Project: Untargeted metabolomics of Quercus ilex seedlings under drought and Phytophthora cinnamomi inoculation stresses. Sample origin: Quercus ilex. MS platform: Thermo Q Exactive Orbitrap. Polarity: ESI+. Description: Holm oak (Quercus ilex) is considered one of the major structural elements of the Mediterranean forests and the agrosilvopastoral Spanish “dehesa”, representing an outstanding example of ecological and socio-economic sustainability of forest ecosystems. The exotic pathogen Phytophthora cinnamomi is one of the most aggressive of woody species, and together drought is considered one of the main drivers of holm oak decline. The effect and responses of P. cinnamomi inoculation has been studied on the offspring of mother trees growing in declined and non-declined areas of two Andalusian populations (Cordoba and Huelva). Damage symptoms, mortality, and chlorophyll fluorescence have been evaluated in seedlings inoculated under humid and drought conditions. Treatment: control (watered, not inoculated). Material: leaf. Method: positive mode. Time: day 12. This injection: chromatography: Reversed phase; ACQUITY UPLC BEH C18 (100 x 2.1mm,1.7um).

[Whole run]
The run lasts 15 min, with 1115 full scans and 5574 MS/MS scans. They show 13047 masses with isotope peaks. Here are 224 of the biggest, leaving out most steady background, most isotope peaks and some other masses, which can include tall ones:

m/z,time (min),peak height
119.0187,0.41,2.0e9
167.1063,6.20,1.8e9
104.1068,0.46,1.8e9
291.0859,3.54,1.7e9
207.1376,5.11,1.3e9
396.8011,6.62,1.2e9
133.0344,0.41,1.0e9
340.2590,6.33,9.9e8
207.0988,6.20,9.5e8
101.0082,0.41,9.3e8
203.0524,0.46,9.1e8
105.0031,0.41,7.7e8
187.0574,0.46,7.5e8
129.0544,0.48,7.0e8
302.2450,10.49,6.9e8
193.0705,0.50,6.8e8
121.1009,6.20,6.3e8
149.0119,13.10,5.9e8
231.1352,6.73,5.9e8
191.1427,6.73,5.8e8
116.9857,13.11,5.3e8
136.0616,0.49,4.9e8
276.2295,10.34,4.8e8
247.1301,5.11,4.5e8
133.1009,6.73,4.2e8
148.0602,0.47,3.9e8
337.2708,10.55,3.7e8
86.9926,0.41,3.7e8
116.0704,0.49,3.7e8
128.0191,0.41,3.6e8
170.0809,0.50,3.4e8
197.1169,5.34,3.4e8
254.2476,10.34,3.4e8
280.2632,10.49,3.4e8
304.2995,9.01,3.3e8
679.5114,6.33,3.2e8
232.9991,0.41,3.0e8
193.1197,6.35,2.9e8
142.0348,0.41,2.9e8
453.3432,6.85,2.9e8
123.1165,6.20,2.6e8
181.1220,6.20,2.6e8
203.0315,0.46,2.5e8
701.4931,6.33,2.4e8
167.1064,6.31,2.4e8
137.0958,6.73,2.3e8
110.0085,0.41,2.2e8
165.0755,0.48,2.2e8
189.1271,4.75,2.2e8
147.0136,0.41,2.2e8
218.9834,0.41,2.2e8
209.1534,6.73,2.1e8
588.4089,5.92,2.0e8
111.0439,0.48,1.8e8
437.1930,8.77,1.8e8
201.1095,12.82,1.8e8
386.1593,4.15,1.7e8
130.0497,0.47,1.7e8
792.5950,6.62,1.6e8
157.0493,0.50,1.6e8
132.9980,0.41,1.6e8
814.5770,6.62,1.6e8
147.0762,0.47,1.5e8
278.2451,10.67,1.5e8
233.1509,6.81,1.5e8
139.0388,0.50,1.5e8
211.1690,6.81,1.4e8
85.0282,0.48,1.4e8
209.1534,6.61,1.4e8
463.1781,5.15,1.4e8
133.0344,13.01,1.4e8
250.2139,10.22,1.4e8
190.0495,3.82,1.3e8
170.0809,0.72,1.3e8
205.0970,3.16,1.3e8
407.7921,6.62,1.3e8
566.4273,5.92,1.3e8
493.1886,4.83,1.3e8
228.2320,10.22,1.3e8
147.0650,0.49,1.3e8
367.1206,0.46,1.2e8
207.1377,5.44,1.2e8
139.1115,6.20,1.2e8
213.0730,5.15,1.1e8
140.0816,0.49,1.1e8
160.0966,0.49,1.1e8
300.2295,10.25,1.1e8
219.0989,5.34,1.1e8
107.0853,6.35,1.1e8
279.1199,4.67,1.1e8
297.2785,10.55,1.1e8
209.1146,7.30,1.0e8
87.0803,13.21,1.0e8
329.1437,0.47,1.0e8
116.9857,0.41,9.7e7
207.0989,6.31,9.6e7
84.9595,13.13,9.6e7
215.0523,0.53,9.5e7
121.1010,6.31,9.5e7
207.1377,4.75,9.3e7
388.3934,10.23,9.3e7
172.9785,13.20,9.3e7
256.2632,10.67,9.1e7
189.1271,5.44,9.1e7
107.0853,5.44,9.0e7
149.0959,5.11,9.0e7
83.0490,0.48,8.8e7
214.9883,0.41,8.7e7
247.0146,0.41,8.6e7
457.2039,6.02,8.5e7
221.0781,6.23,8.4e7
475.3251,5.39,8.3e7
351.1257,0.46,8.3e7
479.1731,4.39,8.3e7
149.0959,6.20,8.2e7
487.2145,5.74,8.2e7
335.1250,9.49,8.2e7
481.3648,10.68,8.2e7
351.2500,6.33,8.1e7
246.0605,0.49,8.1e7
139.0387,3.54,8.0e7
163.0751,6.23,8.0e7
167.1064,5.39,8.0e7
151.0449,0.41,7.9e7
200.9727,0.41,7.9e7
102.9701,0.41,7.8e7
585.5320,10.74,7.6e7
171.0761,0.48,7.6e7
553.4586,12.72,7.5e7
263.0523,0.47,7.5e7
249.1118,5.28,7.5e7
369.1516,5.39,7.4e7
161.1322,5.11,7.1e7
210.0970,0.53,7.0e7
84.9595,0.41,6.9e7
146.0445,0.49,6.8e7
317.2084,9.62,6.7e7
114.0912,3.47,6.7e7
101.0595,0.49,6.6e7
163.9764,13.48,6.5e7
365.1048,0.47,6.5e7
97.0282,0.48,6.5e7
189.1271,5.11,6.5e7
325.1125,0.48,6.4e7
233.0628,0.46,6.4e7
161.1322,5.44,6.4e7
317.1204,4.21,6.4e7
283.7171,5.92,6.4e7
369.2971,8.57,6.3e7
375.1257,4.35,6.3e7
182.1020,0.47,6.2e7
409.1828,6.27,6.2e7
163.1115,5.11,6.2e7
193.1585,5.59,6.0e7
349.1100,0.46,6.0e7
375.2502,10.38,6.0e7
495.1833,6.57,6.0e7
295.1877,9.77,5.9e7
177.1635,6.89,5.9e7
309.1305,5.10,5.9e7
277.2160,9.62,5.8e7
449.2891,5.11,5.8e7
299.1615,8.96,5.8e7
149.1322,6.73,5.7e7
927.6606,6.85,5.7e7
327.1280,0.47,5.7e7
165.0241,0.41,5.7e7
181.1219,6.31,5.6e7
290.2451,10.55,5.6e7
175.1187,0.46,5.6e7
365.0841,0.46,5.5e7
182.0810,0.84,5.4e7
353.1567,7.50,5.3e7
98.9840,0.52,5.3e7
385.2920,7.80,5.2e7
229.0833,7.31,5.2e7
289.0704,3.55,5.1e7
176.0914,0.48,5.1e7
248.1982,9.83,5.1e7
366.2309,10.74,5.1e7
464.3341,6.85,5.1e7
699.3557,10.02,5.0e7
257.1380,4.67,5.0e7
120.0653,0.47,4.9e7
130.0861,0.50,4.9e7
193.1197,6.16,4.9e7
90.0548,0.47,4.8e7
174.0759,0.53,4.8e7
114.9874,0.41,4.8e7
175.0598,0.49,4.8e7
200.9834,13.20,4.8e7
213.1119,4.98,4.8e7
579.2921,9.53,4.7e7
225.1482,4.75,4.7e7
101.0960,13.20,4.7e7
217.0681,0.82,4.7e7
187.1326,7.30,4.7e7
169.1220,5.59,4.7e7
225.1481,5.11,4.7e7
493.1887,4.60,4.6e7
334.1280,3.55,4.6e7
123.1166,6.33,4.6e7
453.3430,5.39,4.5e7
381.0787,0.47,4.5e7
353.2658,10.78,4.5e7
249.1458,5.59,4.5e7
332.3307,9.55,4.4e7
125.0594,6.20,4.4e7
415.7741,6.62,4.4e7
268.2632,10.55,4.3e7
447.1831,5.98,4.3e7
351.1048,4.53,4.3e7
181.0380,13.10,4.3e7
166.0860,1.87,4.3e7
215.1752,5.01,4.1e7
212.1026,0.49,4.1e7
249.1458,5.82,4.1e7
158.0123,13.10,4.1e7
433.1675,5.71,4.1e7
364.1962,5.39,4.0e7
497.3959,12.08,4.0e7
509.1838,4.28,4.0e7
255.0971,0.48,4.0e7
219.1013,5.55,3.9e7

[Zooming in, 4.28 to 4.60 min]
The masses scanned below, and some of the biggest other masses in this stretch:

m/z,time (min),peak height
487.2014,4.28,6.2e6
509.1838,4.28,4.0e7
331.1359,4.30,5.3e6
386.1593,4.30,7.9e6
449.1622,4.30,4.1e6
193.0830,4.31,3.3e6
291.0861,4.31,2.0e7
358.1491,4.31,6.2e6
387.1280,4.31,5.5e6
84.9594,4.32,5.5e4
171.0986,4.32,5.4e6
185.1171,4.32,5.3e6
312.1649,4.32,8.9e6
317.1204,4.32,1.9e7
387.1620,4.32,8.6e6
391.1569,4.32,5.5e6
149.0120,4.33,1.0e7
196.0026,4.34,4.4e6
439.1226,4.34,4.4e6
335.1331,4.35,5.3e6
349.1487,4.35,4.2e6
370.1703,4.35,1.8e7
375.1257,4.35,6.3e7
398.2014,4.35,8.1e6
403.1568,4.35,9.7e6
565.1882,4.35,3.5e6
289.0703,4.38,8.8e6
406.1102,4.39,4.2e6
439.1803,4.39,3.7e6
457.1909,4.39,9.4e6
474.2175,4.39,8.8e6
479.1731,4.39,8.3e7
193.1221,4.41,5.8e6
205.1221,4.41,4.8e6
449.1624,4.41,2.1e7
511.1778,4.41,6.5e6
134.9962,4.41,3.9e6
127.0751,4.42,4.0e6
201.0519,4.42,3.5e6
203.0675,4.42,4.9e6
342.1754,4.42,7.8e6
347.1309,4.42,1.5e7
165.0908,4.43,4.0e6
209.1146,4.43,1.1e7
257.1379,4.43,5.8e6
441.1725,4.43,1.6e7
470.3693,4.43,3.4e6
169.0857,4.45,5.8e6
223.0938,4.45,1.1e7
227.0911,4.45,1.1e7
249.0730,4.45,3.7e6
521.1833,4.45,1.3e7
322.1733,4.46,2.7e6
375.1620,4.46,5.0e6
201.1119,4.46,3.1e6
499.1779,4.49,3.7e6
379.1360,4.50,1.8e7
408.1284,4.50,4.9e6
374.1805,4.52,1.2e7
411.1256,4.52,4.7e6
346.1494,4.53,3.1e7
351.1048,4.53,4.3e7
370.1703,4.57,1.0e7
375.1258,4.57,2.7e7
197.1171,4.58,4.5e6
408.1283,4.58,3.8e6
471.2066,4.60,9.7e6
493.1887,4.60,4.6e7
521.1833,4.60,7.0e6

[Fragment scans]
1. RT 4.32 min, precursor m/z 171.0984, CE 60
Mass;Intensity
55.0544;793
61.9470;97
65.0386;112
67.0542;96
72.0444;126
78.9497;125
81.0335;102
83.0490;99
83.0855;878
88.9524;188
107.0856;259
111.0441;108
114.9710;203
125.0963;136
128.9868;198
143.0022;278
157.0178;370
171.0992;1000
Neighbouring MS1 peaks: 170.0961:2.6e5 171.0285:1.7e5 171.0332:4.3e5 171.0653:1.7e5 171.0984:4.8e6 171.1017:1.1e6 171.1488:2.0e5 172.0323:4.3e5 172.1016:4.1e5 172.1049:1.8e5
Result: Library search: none. No formula scored well. Small ions: 111.0441 C6H7O2+.

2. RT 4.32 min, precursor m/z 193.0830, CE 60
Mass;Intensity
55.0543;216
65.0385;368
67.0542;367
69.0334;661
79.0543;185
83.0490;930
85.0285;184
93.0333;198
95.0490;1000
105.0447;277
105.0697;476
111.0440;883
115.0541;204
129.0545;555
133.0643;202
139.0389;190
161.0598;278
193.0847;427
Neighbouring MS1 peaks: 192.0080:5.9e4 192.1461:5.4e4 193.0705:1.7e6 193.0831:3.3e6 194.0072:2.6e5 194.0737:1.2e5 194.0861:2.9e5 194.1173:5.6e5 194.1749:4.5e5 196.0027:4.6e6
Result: Tentative composition C11H13O3+. Estimated probability 0.73.
Peak assignments:
  193.0847 = C11H13O3+ precursor
  161.0598 = C10H9O2+ loss of CH4O
  139.0389 = C7H7O3+ loss of C4H6
  133.0643 = C9H9O+ loss of C2H4O2
  129.0545 = C6H9O3+ loss of C5H4
  115.0541 = C9H7+ loss of C2H6O3
  111.0440 = C6H7O2+ loss of C5H6O
  105.0697 = C8H9+ loss of C3H4O3
  95.0490 = C6H7O+ loss of C5H6O2
  93.0333 = C6H5O+ loss of C5H8O2
  85.0285 = C4H5O2+ loss of C7H8O
  83.0490 = C5H7O+ loss of C6H6O2
  79.0543 = C6H7+ loss of C5H6O3
  69.0334 = C4H5O+ loss of C7H8O2
  67.0542 = C5H7+ loss of C6H6O3
  65.0385 = C5H5+ loss of C6H8O3
  55.0543 = C4H7+ loss of C7H6O3

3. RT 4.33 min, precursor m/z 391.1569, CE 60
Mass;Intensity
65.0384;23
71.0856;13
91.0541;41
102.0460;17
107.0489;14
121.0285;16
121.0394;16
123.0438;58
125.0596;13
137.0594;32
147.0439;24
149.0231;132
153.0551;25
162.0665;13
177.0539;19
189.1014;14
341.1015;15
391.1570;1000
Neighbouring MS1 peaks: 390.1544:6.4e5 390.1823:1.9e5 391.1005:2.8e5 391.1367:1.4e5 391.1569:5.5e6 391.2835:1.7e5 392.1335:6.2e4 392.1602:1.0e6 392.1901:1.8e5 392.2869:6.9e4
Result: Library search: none. No formula scored well. Small ions: 137.0594 C8H9O2+, 125.0596 C7H9O2+, 123.0438 C7H7O2+, 107.0489 C7H7O+, 91.0541 C7H7+, 71.0856 C5H11+, 65.0384 C5H5+.

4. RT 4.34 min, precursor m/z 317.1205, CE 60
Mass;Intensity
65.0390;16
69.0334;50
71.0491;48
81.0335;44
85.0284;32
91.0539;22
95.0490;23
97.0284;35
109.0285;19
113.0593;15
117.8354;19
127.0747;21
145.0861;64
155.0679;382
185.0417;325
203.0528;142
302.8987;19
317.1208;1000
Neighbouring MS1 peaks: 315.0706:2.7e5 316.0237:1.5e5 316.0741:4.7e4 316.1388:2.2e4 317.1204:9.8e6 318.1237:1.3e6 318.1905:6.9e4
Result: C12H22NaO8+; most likely C12H22O8 as [M+Na]+. No structure assigned. Estimated probability 0.96.
Peak assignments:
  317.1208 = C12H22NaO8+ precursor
  203.0528 = C6H12NaO6+ loss of C6H10O2
  185.0417 = C6H10NaO5+ loss of C6H12O3
  155.0679 = C6H12NaO3+ loss of C6H10O5
  145.0861 = C7H13O3+ loss of C5H9NaO5
  127.0747 = C7H11O2+ loss of C5H11NaO6
  113.0593 = C6H9O2+
  109.0285 = C6H5O2+
  97.0284 = C5H5O2+
  95.0490 = C6H7O+
  91.0539 = C7H7+
  85.0284 = C4H5O2+
  81.0335 = C5H5O+
  71.0491 = C4H7O+
  69.0334 = C4H5O+
  65.0390 = C5H5+

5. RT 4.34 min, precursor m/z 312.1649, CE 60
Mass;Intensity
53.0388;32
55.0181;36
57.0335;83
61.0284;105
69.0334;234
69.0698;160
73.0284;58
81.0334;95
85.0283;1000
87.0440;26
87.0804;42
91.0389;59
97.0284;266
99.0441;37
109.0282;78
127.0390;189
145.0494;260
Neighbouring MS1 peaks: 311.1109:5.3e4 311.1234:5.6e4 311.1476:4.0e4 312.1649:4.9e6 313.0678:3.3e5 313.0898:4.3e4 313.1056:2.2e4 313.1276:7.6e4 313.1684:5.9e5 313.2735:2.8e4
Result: Elutes with scan 4, and together they fit one molecule, C12H22O8, as [M+Na]+ there and [M+NH4]+ here. That would make the ion C12H26NO8+.
Peak assignments:
  145.0494 = C6H9O4+
  127.0390 = C6H7O3+
  109.0282 = C6H5O2+
  97.0284 = C5H5O2+
  91.0389 = C3H7O3+
  87.0804 = C5H11O+
  85.0283 = C4H5O2+
  81.0334 = C5H5O+
  73.0284 = C3H5O2+
  69.0698 = C5H9+
  69.0334 = C4H5O+
  61.0284 = C2H5O2+
  57.0335 = C3H5O+

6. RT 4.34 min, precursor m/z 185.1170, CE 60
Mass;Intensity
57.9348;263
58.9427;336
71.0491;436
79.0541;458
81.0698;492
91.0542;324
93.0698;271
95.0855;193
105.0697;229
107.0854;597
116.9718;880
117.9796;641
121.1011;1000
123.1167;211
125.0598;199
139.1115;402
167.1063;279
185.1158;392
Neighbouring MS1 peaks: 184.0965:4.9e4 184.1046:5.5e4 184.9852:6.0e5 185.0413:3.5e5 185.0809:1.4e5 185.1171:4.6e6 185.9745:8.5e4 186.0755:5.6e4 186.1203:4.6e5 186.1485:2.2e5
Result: C10H17O3+; most likely C10H16O3 as [M+H]+. No structure assigned. Estimated probability 0.88.
Peak assignments:
  185.1158 = C10H17O3+ precursor
  167.1063 = C10H15O2+ loss of H2O
  139.1115 = C9H15O+ loss of CH2O2
  125.0598 = C7H9O2+ loss of C3H8O
  123.1167 = C9H15+ loss of CH2O3
  121.1011 = C9H13+ loss of CH2O2 + H2O
  107.0854 = C8H11+ loss of C2H6O3
  105.0697 = C8H9+
  95.0855 = C7H11+ loss of C3H6O3
  93.0698 = C7H9+ loss of C3H8O3
  91.0542 = C7H7+
  81.0698 = C6H9+ loss of C4H8O3
  79.0541 = C6H7+ loss of C4H10O3
  71.0491 = C4H7O+ loss of C6H10O2

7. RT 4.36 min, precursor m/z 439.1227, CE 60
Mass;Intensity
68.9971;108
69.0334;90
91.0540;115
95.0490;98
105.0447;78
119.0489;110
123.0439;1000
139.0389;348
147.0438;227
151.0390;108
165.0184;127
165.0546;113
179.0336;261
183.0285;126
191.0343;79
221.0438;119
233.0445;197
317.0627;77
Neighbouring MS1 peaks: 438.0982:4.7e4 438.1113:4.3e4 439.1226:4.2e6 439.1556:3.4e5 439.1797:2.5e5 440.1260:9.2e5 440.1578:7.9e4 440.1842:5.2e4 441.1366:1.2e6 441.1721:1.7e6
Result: C20H23O11+; most likely C20H22O11 as [M+H]+. No structure assigned. Estimated probability 0.99.
Peak assignments:
  233.0445 = C12H9O5+
  221.0438 = C11H9O5+
  191.0343 = C10H7O4+
  183.0285 = C8H7O5+
  179.0336 = C9H7O4+
  165.0546 = C9H9O3+
  165.0184 = C8H5O4+
  151.0390 = C8H7O3+
  147.0438 = C9H7O2+
  139.0389 = C7H7O3+
  123.0439 = C7H7O2+
  119.0489 = C8H7O+
  95.0490 = C6H7O+
  91.0540 = C7H7+
  69.0334 = C4H5O+
  68.9971 = C3HO2+

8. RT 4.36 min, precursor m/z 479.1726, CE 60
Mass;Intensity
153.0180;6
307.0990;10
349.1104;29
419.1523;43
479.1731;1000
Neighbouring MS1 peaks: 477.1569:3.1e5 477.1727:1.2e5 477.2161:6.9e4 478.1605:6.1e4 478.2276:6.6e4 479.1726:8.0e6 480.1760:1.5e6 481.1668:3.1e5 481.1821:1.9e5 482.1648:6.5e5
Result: C18H32NaO13+; most likely C18H32O13 as [M+Na]+. No structure assigned. Estimated probability 0.97. Likely class: Organooxygen compounds.
Peak assignments:
  479.1731 = C18H32NaO13+ precursor
  419.1523 = C16H28NaO11+ loss of C2H4O2
  349.1104 = C12H22NaO10+ loss of C6H10O3
  307.0990 = C10H20NaO9+ loss of C8H12O4
  153.0180 = C7H5O4+

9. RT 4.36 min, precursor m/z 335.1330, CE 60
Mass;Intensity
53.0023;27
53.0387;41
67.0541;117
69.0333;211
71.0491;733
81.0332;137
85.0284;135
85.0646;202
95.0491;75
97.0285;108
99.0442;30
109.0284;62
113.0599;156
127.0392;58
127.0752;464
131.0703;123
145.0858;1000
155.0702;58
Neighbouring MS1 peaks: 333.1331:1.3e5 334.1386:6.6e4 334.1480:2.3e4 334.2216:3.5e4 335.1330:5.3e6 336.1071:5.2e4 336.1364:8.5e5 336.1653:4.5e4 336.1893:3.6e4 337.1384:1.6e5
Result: Ion formula C14H23O9+; adduct and structure open. Estimated probability 0.94.
Peak assignments:
  155.0702 = C8H11O3+ loss of C6H12O6
  145.0858 = C7H13O3+ loss of C7H10O6
  131.0703 = C6H11O3+
  127.0752 = C7H11O2+
  127.0392 = C6H7O3+
  113.0599 = C6H9O2+
  109.0284 = C6H5O2+
  97.0285 = C5H5O2+
  95.0491 = C6H7O+
  85.0646 = C5H9O+
  85.0284 = C4H5O2+
  81.0332 = C5H5O+
  71.0491 = C4H7O+
  69.0333 = C4H5O+
  67.0541 = C5H7+
  53.0387 = C4H5+

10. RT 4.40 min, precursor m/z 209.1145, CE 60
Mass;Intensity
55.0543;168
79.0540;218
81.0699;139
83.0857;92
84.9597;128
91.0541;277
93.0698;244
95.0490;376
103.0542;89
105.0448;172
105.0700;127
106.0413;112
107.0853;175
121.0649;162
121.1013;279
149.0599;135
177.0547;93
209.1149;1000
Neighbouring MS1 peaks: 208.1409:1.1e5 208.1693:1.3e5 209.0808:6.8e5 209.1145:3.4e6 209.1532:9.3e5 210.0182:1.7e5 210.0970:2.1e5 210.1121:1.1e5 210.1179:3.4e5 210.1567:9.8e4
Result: C10H18NaO3+; most likely C10H18O3 as [M+Na]+. No structure assigned. Estimated probability 0.72.
Peak assignments:
  209.1149 = C10H18NaO3+ precursor
  121.1013 = C9H13+
  121.0649 = C8H9O+
  107.0853 = C8H11+
  105.0700 = C8H9+
  103.0542 = C8H7+
  95.0490 = C6H7O+
  93.0698 = C7H9+
  91.0541 = C7H7+
  83.0857 = C6H11+ loss of C4H7NaO3
  81.0699 = C6H9+ loss of C4H9NaO3
  79.0540 = C6H7+
  55.0543 = C4H7+ loss of C6H11NaO3
Candidates for C10H18O3 [M+Na]+, with the chance of each:
  Epomediol, CC1(C)OC2(C)C(O)CC1CC2O, p=13%
  not listed, p=87%

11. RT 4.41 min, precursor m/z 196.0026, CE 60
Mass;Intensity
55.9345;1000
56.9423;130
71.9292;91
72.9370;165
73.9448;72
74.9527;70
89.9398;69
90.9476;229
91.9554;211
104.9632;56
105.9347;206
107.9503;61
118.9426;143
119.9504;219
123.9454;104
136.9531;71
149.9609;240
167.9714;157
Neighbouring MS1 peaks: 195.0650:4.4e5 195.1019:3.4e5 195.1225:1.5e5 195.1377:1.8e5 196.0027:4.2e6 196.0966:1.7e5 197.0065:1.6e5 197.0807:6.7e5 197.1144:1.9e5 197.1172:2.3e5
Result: Likely inorganic or metal-containing ion. Estimated probability 0.80.

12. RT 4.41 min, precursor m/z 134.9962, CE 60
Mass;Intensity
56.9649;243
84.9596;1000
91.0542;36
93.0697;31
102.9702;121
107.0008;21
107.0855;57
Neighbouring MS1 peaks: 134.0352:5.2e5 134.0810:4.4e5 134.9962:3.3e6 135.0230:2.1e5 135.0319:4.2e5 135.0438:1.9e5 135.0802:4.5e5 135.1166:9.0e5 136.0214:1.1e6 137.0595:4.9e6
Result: Probably not a sample metabolite as such: calcium adduct ion, CaC2H7O4+. Estimated probability 0.78.

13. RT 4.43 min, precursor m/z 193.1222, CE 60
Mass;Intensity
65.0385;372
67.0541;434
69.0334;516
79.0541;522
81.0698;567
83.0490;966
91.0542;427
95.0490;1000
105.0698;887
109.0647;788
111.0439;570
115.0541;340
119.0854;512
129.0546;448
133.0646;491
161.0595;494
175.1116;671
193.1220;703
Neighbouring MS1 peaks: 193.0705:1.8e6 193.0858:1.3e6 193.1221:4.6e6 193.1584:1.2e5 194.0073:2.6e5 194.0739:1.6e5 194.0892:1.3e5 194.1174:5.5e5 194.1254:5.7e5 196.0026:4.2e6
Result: Ion formula C12H17O2+; adduct and structure open. Estimated probability 1.00.
Peak assignments:
  193.1220 = C12H17O2+ precursor
  175.1116 = C12H15O+ loss of H2O
  133.0646 = C9H9O+ loss of C3H8O
  119.0854 = C9H11+ loss of C3H6O2
  115.0541 = C9H7+
  111.0439 = C6H7O2+ loss of C6H10
  109.0647 = C7H9O+ loss of C5H8O
  105.0698 = C8H9+ loss of C4H8O2
  95.0490 = C6H7O+ loss of C6H10O
  91.0542 = C7H7+ loss of C5H10O2
  83.0490 = C5H7O+ loss of C7H10O
  81.0698 = C6H9+ loss of C6H8O2
  79.0541 = C6H7+ loss of C6H10O2
  69.0334 = C4H5O+ loss of C8H12O
  67.0541 = C5H7+ loss of C7H10O2
  65.0385 = C5H5+ loss of C7H12O2

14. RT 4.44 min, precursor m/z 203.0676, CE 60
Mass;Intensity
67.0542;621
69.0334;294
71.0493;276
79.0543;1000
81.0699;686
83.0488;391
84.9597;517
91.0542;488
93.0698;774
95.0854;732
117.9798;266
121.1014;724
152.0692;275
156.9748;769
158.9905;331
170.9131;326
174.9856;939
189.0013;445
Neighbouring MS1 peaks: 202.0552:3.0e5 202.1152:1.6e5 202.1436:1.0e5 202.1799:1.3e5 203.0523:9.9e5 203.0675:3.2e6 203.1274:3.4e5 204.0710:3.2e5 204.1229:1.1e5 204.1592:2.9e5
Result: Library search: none. No formula scored well. Small ions: 95.0854 C7H11+, 93.0698 C7H9+, 91.0542 C7H7+, 83.0488 C5H7O+, 81.0699 C6H9+, 79.0543 C6H7+, 71.0493 C4H7O+, 69.0334 C4H5O+, 67.0542 C5H7+.

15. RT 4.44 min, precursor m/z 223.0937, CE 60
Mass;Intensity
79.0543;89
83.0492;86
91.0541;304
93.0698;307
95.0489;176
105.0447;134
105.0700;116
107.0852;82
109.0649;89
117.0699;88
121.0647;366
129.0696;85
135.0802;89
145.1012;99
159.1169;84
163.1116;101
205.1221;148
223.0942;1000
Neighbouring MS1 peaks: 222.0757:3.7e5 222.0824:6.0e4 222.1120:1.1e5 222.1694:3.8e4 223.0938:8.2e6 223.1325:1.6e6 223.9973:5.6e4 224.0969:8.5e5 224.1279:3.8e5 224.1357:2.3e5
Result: C10H16NaO4+; most likely C10H16O4 as [M+Na]+. No structure assigned. A better scan would help confirm this. Estimated probability 0.77.
Peak assignments:
  223.0942 = C10H16NaO4+ precursor
  135.0802 = C9H11O+
  129.0696 = C10H9+
  121.0647 = C8H9O+
  117.0699 = C9H9+
  109.0649 = C7H9O+ loss of C3H7NaO3
  107.0852 = C8H11+ loss of C2H5NaO4
  105.0700 = C8H9+
  95.0489 = C6H7O+ loss of C4H9NaO3
  93.0698 = C7H9+ loss of C3H7NaO4
  91.0541 = C7H7+
  83.0492 = C5H7O+ loss of C5H9NaO3
  79.0543 = C6H7+ loss of C4H9NaO4

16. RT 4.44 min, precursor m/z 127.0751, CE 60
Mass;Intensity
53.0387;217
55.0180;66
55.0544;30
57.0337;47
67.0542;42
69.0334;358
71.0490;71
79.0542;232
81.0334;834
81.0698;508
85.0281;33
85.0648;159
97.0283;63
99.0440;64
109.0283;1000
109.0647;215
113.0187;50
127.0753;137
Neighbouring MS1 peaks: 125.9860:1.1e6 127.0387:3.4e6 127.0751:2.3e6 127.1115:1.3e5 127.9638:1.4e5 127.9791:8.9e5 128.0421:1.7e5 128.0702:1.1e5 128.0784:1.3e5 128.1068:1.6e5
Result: Ion formula C7H11O2+; adduct and structure open. Estimated probability 0.99. The spectrum may be mixed.
Peak assignments:
  127.0753 = C7H11O2+ precursor
  109.0647 = C7H9O+ loss of H2O
  99.0440 = C5H7O2+ loss of C2H4
  97.0283 = C5H5O2+ loss of C2H6
  85.0648 = C5H9O+ loss of C2H2O
  81.0698 = C6H9+ loss of CH2O2
  81.0334 = C5H5O+ loss of C2H6O
  79.0542 = C6H7+ loss of CH4O2
  71.0490 = C4H7O+ loss of C3H4O
  69.0334 = C4H5O+ loss of C3H6O
  67.0542 = C5H7+ loss of C2H4O2
  57.0337 = C3H5O+ loss of C4H6O
  55.0180 = C3H3O+ loss of C4H8O
  53.0387 = C4H5+ loss of C3H6O2

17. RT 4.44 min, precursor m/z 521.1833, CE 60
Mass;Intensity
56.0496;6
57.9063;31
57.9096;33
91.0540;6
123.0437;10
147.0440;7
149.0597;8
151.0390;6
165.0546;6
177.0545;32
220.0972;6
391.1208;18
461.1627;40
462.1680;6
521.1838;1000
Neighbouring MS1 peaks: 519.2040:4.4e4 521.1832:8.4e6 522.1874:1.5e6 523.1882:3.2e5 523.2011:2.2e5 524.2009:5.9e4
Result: C20H34NaO14+; most likely C20H34O14 as [M+Na]+. No structure assigned. Estimated probability 0.89. Likely class: Organooxygen compounds.
Peak assignments:
  521.1838 = C20H34NaO14+ precursor
  461.1627 = C18H30NaO12+ loss of C2H4O2
  391.1208 = C14H24NaO11+ loss of C6H10O3
  177.0545 = C10H9O3+
  165.0546 = C9H9O3+
  151.0390 = C8H7O3+
  149.0597 = C9H9O2+
  147.0440 = C9H7O2+
  123.0437 = C7H7O2+
  91.0540 = C7H7+

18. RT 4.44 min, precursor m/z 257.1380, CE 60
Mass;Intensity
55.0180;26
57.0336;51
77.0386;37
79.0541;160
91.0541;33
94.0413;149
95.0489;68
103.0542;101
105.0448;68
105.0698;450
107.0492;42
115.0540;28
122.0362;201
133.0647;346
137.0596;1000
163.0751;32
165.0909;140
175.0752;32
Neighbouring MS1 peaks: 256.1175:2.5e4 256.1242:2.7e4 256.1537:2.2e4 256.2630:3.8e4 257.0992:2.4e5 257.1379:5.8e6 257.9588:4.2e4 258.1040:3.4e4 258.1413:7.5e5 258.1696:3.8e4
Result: C13H21O5+; most likely C13H20O5 as [M+H]+. No structure assigned. Estimated probability 0.99.
Peak assignments:
  165.0909 = C10H13O2+ loss of C3H8O3
  137.0596 = C8H9O2+ loss of C5H12O3
  133.0647 = C9H9O+
  122.0362 = C7H6O2+•
  107.0492 = C7H7O+ loss of C6H14O4
  105.0698 = C8H9+ loss of C5H12O5
  103.0542 = C8H7+
  95.0489 = C6H7O+ loss of C7H14O4
  94.0413 = C6H6O+•
  79.0541 = C6H7+ loss of C7H14O5
  57.0336 = C3H5O+
Candidates for C13H20O5 [M+H]+, with the chance of each:
  2-[4-(3-Hydroxypropyl)-2-methoxyphenoxy]-1,3-propanediol, COc1cc(CCCO)ccc1OC(CO)CO, p=50%
  not listed, p=50%

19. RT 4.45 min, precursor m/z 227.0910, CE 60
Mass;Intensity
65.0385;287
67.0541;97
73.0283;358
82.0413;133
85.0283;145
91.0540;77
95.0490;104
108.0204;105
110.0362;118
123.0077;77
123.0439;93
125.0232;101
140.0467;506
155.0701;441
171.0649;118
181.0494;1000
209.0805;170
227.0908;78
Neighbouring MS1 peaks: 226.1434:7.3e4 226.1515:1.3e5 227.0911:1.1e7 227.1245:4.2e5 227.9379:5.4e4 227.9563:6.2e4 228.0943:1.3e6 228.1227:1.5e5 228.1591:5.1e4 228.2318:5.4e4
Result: [M+H]+ of C11H14O5; best candidate, uncertain: COc1cc(C(=O)CCO)cc(OC)c1O. Estimated probability 0.58.
Peak assignments:
  227.0908 = C11H15O5+ precursor
  209.0805 = C11H13O4+ loss of H2O
  181.0494 = C9H9O4+ loss of C2H6O
  171.0649 = C8H11O4+ loss of C3H4O
  155.0701 = C8H11O3+ loss of C3H4O2
  140.0467 = C7H8O3+•
  125.0232 = C6H5O3+ loss of C5H10O2
  123.0439 = C7H7O2+ loss of C4H8O3
  110.0362 = C6H6O2+•
  108.0204 = C6H4O2+•
  95.0490 = C6H7O+ loss of C5H8O4
  91.0540 = C7H7+ loss of C4H8O5
  85.0283 = C4H5O2+ loss of C7H10O3
  73.0283 = C3H5O2+ loss of C8H10O3
  67.0541 = C5H7+ loss of C6H8O5
  65.0385 = C5H5+ loss of C6H10O5
Candidates for C11H14O5 [M+H]+, with the chance of each:
  COc1cc(C(=O)CCO)cc(OC)c1O, p=58%
  not listed, p=42%

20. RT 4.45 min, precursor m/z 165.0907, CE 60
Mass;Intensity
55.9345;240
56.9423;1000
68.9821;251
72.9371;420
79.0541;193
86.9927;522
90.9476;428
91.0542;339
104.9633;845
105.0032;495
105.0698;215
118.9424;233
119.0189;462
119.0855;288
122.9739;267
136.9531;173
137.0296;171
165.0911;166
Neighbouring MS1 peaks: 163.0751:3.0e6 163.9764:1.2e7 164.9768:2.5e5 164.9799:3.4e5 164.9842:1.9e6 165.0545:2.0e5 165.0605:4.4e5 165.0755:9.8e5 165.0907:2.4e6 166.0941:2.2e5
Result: Tentative composition C10H13O2+. Much of the strong signal is not assigned to this ion. The spectrum may be mixed.

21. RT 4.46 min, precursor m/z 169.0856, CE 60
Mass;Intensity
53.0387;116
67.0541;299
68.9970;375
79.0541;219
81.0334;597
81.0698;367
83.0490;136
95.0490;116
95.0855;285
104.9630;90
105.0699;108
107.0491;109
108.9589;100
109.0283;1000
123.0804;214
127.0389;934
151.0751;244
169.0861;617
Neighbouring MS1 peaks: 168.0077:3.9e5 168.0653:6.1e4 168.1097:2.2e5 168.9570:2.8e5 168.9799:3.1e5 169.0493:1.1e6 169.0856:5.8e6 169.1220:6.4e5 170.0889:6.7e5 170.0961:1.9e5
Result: Ion formula C9H13O3+; adduct and structure open. Estimated probability 1.00.
Peak assignments:
  169.0861 = C9H13O3+ precursor
  151.0751 = C9H11O2+ loss of H2O
  127.0389 = C6H7O3+ loss of C3H6
  123.0804 = C8H11O+ loss of CH2O2
  109.0283 = C6H5O2+ loss of C3H8O
  107.0491 = C7H7O+ loss of C2H6O2
  105.0699 = C8H9+ loss of CH2O2 + H2O
  95.0855 = C7H11+ loss of C2H2O3
  95.0490 = C6H7O+ loss of C3H6O2
  83.0490 = C5H7O+ loss of C4H6O2
  81.0698 = C6H9+ loss of C3H4O3
  81.0334 = C5H5O+ loss of C4H8O2
  79.0541 = C6H7+ loss of C3H6O3
  68.9970 = C3HO2+ loss of C6H12O
  67.0541 = C5H7+ loss of C4H6O3
  53.0387 = C4H5+ loss of C5H8O3

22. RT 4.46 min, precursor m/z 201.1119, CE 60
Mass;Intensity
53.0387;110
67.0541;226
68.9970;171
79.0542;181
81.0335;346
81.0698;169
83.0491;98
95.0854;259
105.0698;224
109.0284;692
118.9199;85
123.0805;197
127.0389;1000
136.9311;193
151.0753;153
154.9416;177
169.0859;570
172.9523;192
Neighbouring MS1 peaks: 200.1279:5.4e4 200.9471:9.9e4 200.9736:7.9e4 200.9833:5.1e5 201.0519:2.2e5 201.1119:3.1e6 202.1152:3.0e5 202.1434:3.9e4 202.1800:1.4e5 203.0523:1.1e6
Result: C10H17O4+; most likely C10H16O4 as [M+H]+. No structure assigned. Estimated probability 0.98.
Peak assignments:
  169.0859 = C9H13O3+ loss of CH4O
  151.0753 = C9H11O2+
  127.0389 = C6H7O3+ loss of C4H10O
  123.0805 = C8H11O+ loss of C2H6O3
  109.0284 = C6H5O2+
  105.0698 = C8H9+
  95.0854 = C7H11+ loss of C3H6O4
  83.0491 = C5H7O+ loss of C5H10O3
  81.0698 = C6H9+ loss of C4H8O4
  81.0335 = C5H5O+ loss of C5H12O3
  79.0542 = C6H7+ loss of C4H10O4
  68.9970 = C3HO2+ loss of C7H16O2
  67.0541 = C5H7+ loss of C5H10O4
  53.0387 = C4H5+ loss of C6H12O4

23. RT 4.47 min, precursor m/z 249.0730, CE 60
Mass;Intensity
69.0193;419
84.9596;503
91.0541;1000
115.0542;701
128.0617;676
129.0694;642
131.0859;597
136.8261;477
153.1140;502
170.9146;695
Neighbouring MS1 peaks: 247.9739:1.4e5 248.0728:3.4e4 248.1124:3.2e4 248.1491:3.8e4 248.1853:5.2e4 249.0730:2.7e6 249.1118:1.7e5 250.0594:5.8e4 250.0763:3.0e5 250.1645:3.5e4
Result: Elutes with scan 19, and together they fit one molecule, C11H14O5, as [M+H]+ there and [M+Na]+ here. [M+Na]+ of C11H14O5; best candidate, uncertain: COc1cc(C(=O)CCO)cc(OC)c1O. This ion alone may not settle the call. Estimated probability 0.61.
Peak assignments:
  131.0859 = C10H11+ loss of CH3NaO5
  129.0694 = C10H9+
  128.0617 = C10H8+•
  115.0542 = C9H7+
  91.0541 = C7H7+ loss of C4H7NaO5

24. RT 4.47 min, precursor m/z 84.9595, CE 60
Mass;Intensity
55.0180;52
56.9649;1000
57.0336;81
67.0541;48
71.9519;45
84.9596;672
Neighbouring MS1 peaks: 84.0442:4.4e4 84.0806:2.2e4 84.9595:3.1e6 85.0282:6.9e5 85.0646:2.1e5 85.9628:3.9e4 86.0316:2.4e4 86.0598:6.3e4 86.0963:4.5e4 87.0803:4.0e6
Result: Likely inorganic or metal-containing ion. Estimated probability 0.80.

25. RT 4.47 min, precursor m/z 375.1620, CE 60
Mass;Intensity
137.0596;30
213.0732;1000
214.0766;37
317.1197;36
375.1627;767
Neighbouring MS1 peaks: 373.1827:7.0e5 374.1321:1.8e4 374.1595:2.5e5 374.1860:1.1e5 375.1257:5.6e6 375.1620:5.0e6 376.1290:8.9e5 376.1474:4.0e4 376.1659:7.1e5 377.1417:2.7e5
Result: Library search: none. Formula candidates: C15H28NaO9+, score 0.54; C21H27O4S+, score 0.20. The first would be C15H28O9 as [M+Na]+. The spectrum may be mixed.

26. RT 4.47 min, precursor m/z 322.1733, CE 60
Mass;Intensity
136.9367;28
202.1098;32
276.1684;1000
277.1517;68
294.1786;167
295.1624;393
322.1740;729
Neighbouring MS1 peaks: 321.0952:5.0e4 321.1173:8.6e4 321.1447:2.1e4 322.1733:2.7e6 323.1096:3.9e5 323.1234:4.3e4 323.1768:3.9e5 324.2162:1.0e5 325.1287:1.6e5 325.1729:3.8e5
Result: C14H25N3NaO4+; most likely C14H25N3O4 as [M+Na]+. No structure assigned. Estimated probability 0.70.
Peak assignments:
  322.1740 = C14H25N3NaO4+ precursor
  295.1624 = C13H24N2NaO4+ loss of HCN
  294.1786 = C13H25N3NaO3+ loss of CO
  277.1517 = C13H22N2NaO3+ loss of CH3NO
  276.1684 = C13H23N3NaO2+ loss of CH2O2

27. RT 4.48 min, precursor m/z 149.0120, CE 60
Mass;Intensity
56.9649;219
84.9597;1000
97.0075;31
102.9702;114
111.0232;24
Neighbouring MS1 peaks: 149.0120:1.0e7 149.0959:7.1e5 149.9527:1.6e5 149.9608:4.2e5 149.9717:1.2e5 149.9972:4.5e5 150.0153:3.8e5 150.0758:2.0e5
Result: Probably not a sample metabolite as such: calcium adduct ion, CaC3H9O4+. Estimated probability 0.96.

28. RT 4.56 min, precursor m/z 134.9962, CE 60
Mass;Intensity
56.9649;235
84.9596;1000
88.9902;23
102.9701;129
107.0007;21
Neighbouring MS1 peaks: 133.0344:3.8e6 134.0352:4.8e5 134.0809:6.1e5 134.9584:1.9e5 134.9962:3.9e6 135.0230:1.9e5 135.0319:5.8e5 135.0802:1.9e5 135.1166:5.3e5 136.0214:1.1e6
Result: Probably not a sample metabolite as such: calcium adduct ion, CaC2H7O4+. Estimated probability 0.78.

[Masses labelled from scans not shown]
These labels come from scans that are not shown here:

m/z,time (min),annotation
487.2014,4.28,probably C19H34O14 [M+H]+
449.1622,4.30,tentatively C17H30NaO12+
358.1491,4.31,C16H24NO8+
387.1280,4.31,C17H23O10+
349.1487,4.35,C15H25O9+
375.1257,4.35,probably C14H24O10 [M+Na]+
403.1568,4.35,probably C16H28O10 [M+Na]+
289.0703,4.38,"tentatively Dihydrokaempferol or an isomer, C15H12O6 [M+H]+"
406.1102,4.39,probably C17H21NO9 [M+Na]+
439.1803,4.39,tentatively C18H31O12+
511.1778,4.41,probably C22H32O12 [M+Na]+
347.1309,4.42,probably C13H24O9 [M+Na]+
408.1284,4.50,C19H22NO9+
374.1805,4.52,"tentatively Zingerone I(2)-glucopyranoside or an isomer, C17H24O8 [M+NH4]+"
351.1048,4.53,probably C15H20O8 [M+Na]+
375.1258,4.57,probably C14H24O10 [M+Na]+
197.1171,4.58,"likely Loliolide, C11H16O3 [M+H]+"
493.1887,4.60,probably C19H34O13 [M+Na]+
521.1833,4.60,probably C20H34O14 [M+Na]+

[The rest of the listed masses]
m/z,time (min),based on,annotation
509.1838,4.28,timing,probably [M+Na]+ of the molecule that gives 487.2014 (C19H34O14)
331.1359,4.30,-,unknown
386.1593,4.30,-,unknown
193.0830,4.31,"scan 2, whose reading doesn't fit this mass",unknown
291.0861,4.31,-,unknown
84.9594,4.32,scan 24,probably an inorganic or metal-containing ion
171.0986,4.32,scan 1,unknown
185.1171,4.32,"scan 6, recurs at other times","probably C10H16O3 [M+H]+ (perhaps background, or a peak's tail)"
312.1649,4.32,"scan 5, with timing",probably [M+NH4]+ of the molecule that gives 317.1204 (C12H22O8)
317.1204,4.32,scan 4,probably C12H22O8 [M+Na]+
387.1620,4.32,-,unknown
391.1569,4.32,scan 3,unknown
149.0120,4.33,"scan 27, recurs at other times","probably a calcium adduct ion (perhaps background, or a peak's tail)"
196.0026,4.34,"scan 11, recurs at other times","probably an inorganic or metal-containing ion (perhaps background, or a peak's tail)"
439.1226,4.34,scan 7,probably C20H22O11 [M+H]+
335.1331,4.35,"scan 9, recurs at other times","C14H23O9+ (perhaps background, or a peak's tail)"
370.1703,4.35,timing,probably [M+NH4]+ of the molecule that gives 375.1257 (C14H24O10)
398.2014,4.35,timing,probably [M+NH4]+ of the molecule that gives 403.1568 (C16H28O10)
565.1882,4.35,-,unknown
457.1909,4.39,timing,probably [M+H]+ of the molecule that gives 479.1731 (C18H32O13)
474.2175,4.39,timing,probably [M+NH4]+ of the molecule that gives 479.1731 (C18H32O13)
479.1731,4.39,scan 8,probably C18H32O13 [M+Na]+
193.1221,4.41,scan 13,C12H17O2+
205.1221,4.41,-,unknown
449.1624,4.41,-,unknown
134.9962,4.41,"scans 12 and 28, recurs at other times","probably a calcium adduct ion (perhaps background, or a peak's tail)"
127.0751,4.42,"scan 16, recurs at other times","C7H11O2+ (the spectrum may be mixed) (perhaps background, or a peak's tail)"
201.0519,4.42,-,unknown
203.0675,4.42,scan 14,unknown
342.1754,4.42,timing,probably [M+NH4]+ of the molecule that gives 347.1309 (C13H24O9)
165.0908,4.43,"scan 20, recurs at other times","tentatively C10H13O2+ (the spectrum may be mixed) (perhaps background, or a peak's tail)"
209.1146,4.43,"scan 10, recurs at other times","probably C10H18O3 [M+Na]+ (perhaps background, or a peak's tail)"
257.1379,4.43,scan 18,probably C13H20O5 [M+H]+
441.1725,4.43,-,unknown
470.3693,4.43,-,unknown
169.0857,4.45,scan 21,C9H13O3+
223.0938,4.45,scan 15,probably C10H16O4 [M+Na]+
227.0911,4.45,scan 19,"tentatively COc1cc(C(=O)CCO)cc(OC)c1O, C11H14O5 [M+H]+"
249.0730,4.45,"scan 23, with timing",probably [M+Na]+ of the molecule that gives 227.0911 (tentatively COc1cc(C(=O)CCO)cc(OC)c1O)
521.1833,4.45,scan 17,probably C20H34O14 [M+Na]+
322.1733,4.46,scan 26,probably C14H25N3O4 [M+Na]+
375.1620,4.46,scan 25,unknown
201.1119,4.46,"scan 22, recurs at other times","probably C10H16O4 [M+H]+ (perhaps background, or a peak's tail)"
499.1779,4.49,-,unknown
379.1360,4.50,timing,probably [M+Na]+ of the molecule that gives 374.1805 (tentatively Zingerone I(2)-glucopyranoside or an isomer)
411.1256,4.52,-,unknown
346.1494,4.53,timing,probably [M+NH4]+ of the molecule that gives 351.1048 (C15H20O8)
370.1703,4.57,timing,probably [M+NH4]+ of the molecule that gives 375.1258 (C14H24O10)
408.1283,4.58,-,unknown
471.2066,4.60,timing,probably [M+H]+ of the molecule that gives 493.1887 (C19H34O13)

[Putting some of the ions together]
- At 4.28 min, 2 masses probably come from one molecule, C19H34O14: 487.2014 [M+H]+ and 509.1838 [M+Na]+.
- At 4.32 min, 2 masses probably come from one molecule, C12H22O8: 317.1204 [M+Na]+ and 312.1649 [M+NH4]+.
- At 4.35 min, 2 masses probably come from one molecule, C14H24O10: 375.1257 [M+Na]+ and 370.1703 [M+NH4]+.
- At 4.35 min, 2 masses probably come from one molecule, C16H28O10: 403.1568 [M+Na]+ and 398.2014 [M+NH4]+.
- At 4.39 min, 3 masses probably come from one molecule, C18H32O13: 479.1731 [M+Na]+, 457.1909 [M+H]+ and 474.2175 [M+NH4]+.
- At 4.42 min, 2 masses probably come from one molecule, C13H24O9: 347.1309 [M+Na]+ and 342.1754 [M+NH4]+.
- At 4.45 min, 2 masses probably come from one molecule, tentatively COc1cc(C(=O)CCO)cc(OC)c1O (C11H14O5): 227.0911 [M+H]+ and 249.0730 [M+Na]+.
- At 4.52 min, 2 masses probably come from one molecule, tentatively Zingerone I(2)-glucopyranoside or an isomer (C17H24O8): 374.1805 [M+NH4]+ and 379.1360 [M+Na]+.
- At 4.53 min, 2 masses probably come from one molecule, C15H20O8: 351.1048 [M+Na]+ and 346.1494 [M+NH4]+.
- At 4.57 min, 2 masses probably come from one molecule, C14H24O10: 375.1258 [M+Na]+ and 370.1703 [M+NH4]+.
- At 4.60 min, 2 masses probably come from one molecule, C19H34O13: 493.1887 [M+Na]+ and 471.2066 [M+H]+.